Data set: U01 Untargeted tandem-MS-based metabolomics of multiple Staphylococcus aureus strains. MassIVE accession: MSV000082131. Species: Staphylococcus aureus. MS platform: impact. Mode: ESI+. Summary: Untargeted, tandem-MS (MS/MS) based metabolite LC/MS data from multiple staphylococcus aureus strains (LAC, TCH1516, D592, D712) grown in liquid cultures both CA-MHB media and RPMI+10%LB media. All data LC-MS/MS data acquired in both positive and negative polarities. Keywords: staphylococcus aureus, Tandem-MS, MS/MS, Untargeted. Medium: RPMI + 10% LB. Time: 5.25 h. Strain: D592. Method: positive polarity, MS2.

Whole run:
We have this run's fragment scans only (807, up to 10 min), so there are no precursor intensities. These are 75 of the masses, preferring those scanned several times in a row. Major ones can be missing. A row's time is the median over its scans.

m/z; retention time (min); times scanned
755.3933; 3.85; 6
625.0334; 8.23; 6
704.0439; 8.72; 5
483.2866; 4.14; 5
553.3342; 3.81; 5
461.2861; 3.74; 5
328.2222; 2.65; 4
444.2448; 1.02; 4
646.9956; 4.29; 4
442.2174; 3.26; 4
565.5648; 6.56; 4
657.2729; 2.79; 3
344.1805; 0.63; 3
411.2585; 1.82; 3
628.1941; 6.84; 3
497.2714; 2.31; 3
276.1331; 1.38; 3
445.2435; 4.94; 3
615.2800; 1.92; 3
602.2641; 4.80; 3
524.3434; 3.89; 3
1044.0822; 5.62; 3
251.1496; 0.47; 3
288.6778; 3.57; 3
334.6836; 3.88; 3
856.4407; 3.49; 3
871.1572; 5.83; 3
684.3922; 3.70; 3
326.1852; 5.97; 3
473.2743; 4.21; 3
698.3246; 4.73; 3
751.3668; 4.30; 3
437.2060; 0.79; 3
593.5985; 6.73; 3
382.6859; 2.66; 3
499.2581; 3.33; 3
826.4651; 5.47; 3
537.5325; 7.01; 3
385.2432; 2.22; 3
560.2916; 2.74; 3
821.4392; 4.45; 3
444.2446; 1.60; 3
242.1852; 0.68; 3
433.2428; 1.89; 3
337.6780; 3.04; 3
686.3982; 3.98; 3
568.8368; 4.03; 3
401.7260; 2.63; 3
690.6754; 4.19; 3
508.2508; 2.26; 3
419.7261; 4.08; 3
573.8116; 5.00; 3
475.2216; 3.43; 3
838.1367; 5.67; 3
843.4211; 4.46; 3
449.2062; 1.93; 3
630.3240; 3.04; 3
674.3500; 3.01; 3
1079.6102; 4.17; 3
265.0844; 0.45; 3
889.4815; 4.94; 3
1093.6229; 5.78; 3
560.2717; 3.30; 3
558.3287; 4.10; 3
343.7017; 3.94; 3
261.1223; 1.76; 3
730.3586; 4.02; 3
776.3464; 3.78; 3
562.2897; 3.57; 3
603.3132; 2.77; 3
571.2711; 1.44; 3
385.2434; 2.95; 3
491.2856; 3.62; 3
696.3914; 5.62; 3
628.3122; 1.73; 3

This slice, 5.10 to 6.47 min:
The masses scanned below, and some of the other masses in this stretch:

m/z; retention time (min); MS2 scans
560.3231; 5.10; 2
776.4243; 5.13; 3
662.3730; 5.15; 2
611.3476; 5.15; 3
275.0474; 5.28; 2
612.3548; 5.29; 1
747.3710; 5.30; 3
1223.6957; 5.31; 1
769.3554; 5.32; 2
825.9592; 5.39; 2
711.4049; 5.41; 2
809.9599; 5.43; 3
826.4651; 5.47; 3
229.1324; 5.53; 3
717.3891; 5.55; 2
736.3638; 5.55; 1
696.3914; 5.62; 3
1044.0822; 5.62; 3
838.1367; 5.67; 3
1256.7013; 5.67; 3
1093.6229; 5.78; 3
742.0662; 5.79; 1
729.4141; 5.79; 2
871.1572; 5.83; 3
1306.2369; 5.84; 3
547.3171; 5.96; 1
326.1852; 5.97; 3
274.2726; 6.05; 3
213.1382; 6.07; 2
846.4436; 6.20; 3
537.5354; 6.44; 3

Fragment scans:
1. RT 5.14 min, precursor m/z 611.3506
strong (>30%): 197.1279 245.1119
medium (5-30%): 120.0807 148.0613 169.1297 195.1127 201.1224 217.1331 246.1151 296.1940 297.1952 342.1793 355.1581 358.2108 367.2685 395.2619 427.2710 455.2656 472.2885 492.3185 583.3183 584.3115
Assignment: Losses from the precursor: C2H4 to 583.3183. By mass alone: 120.0807 C8H10N+. No formula scored well. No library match.

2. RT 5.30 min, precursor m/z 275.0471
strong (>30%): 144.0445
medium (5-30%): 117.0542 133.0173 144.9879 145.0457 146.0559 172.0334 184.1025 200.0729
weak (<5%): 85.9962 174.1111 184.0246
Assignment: Ion C13H11N2O3S+, likely [M+H]+ of C13H10N2O3S; structure open. A better scan would help confirm this. Confidence 0.91.
Peaks: 144.0445 C9H6NO+
Candidates for C13H10N2O3S [M+H]+, with the chance of each: Indolokine A4, O=C(C1=NC(C(=O)O)CS1)c1c[nH]c2ccccc12 0.44; other 0.56

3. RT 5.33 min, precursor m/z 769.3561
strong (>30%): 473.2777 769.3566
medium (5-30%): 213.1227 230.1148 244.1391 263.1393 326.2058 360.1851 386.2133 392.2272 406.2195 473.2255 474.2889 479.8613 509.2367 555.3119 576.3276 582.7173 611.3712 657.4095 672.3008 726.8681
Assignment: Ion C39H50N6NaO9+, likely [M+Na]+ of C39H50N6O9; structure open. Another ion of the same compound would help confirm this. Confidence 0.81.
Peaks: 611.3712 C36H47N6O3+; 769.3566 C39H50N6NaO9+ precursor

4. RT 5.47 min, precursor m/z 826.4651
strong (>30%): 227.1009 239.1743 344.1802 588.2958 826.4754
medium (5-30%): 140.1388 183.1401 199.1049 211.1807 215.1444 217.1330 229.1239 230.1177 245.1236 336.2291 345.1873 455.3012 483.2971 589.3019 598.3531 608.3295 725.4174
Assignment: Ion C42H64N7O10+, likely [M+H]+ of C42H63N7O10; structure open. Confidence 0.78. Likely class: Carboxylic acids and derivatives.
Peaks: 211.1807 C12H23N2O+; 217.1330 C13H17N2O+; 239.1743 C13H23N2O2+; 245.1236 C9H17N4O4+; 725.4174 C38H57N6O8+; 826.4754 C42H64N7O10+ precursor

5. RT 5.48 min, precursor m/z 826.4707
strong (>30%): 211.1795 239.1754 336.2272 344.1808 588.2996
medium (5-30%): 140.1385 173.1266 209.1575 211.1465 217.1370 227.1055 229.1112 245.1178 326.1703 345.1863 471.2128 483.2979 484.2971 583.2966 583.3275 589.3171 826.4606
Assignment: Ion C42H64N7O10+, likely [M+H]+ of C42H63N7O10; structure open. Confidence 0.77. Likely class: Carboxylic acids and derivatives.
Peaks: 173.1266 C8H17N2O2+; 211.1465 C16H19+; 211.1795 C12H23N2O+; 227.1055 C15H15O2+; 239.1754 C13H23N2O2+; 336.2272 C18H30N3O3+; 826.4606 C42H64N7O10+ precursor

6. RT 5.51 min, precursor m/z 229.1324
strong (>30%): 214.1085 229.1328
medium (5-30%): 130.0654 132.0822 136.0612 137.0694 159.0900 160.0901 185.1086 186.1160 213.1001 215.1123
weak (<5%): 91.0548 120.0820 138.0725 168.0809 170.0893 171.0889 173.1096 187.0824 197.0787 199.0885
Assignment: Likely Aureusimine B, CC(C)c1ncc(Cc2ccccc2)[nH]c1=O (C14H16N2O, [M+H]+). Confidence 0.71.
Peaks: 130.0654 C9H8N+; 137.0694 C7H9N2O+; 159.0900 C10H11N2+; 213.1001 C13H13N2O+; 229.1328 C14H17N2O+ precursor
Candidates for C14H16N2O [M+H]+, with the chance of each: Aureusimine B, CC(C)c1ncc(Cc2ccccc2)[nH]c1=O 0.71; other 0.29

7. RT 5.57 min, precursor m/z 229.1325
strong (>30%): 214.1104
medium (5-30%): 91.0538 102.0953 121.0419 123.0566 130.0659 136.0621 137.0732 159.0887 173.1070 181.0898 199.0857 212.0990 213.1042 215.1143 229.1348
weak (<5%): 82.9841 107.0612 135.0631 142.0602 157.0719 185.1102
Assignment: Ion formula probably C14H17N2O+. Confidence 0.60.
Peaks: 91.0538 C7H7+; 107.0612 C6H7N2+; 130.0659 C9H8N+; 173.1070 C11H13N2+; 199.0857 C12H11N2O+; 229.1348 C14H17N2O+ precursor
Candidates for C14H16N2O [M+H]+, with the chance of each: Aureusimine B, CC(C)c1ncc(Cc2ccccc2)[nH]c1=O 0.08; 7-methoxy-1,2,3,4-tetrahydroacridin-9-amine, COc1ccc2nc3c(c(N)c2c1)CCCC3 0.05; other 0.87

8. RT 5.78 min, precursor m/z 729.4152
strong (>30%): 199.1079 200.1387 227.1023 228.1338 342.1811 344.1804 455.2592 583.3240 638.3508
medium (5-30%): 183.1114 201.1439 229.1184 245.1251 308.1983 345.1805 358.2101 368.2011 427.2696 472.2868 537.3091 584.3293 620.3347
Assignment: Losses from the precursor: C3H9NO2 to 638.3508. No formula scored well. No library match.

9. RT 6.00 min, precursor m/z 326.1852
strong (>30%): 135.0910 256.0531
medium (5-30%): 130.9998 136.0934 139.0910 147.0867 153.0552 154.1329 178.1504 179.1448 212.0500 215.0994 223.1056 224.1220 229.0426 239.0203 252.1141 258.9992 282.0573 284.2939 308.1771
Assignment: Ion formula C19H24N3O2+; adduct and structure open. A better scan would help confirm this.

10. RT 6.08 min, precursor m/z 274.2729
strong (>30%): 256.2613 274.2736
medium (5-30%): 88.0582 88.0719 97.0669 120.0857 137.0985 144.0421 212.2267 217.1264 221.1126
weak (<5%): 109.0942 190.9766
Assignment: Ion formula probably C16H36NO2+.

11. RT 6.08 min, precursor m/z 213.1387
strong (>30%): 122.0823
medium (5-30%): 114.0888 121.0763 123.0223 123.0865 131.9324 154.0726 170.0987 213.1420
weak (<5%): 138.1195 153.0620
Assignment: Ion formula probably C14H17N2+. The call may need more than this one scan. Confidence 0.59.
Peaks: 121.0763 C7H9N2+

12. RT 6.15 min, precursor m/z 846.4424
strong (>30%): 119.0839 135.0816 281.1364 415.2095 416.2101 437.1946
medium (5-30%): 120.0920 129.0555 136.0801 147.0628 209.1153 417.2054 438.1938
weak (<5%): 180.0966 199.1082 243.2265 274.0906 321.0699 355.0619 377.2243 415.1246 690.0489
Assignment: Ion formula probably C48H64NO12+. Another ion of the same compound would help confirm this. Confidence 0.65.
Peaks: 119.0839 C9H11+; 209.1153 C12H17O3+; 281.1364 C15H21O5+; 355.0619 C15H15O10+; 377.2243 C29H29+; 415.2095 C24H31O6+; 417.2054 C27H29O4+; 437.1946 C26H29O6+; 438.1938 C18H32NO11+

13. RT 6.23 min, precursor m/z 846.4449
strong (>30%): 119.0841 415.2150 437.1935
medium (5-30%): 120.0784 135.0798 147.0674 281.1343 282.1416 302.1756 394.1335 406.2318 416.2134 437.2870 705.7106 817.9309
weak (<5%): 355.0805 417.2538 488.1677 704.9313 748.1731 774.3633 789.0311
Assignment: Ion formula probably C48H64NO12+. Another ion of the same compound would help confirm this. Confidence 0.69.
Peaks: 119.0841 C9H11+; 135.0798 C9H11O+; 302.1756 C18H24NO3+; 355.0805 C19H15O7+; 394.1335 C15H24NO11+; 415.2150 C17H35O11+; 416.2134 C16H34NO11+; 417.2538 C32H33+; 437.1935 C26H29O6+; 437.2870 C25H41O6+; 488.1677 C28H26NO7+

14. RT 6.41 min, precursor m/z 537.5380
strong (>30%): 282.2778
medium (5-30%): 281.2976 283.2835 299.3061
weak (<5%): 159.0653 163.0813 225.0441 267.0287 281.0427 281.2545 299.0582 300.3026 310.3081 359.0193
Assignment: Tentatively N-[2-(hexadecanoylamino)ethyl]hexadecanamide, CCCCCCCCCCCCCCCC(=O)NCCNC(=O)CCCCCCCCCCCCCCC or a related isomer (C34H68N2O2, [M+H]+). Confidence 0.67. Likely class: Fatty Acyls.
Peaks: 282.2778 C18H36NO+; 299.3061 C18H39N2O+

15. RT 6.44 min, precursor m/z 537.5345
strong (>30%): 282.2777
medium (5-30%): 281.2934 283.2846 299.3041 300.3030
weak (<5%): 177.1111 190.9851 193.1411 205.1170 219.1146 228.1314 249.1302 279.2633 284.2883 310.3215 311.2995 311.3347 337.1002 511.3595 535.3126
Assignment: Tentatively N-[2-(hexadecanoylamino)ethyl]hexadecanamide, CCCCCCCCCCCCCCCC(=O)NCCNC(=O)CCCCCCCCCCCCCCC or a related isomer (C34H68N2O2, [M+H]+). Confidence 0.66. Likely class: Fatty Acyls.
Peaks: 281.2934 C18H37N2+; 282.2777 C18H36NO+; 299.3041 C18H39N2O+

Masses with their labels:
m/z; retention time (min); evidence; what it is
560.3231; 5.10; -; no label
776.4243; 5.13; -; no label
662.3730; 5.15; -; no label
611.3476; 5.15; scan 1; no label
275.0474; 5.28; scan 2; probably C13H10N2O3S [M+H]+
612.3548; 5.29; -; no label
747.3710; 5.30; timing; probably [M+H]+ of the molecule that gives 769.3554 (C39H50N6O9)
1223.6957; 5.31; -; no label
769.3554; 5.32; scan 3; probably C39H50N6O9 [M+Na]+
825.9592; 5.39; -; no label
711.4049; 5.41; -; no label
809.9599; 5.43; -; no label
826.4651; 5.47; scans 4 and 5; probably C42H63N7O10 [M+H]+
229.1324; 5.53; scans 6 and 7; likely Aureusimine B, C14H16N2O [M+H]+
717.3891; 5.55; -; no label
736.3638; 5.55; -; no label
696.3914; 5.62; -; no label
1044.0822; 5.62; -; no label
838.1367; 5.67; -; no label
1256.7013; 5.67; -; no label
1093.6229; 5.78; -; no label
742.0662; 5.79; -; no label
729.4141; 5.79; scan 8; no label
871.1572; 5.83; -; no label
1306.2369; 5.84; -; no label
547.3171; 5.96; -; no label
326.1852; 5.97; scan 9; probably C19H24N3O2+
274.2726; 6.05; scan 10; tentatively C16H36NO2+
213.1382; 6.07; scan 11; tentatively C14H17N2+
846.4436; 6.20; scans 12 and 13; tentatively C48H64NO12+
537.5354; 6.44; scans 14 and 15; tentatively N-[2-(hexadecanoylamino)ethyl]hexadecanamide or an isomer, C34H68N2O2 [M+H]+, usually a lab contaminant

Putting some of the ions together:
- At 5.32 min, 2 masses probably come from one molecule, C39H50N6O9: 769.3554 [M+Na]+ and 747.3710 [M+H]+.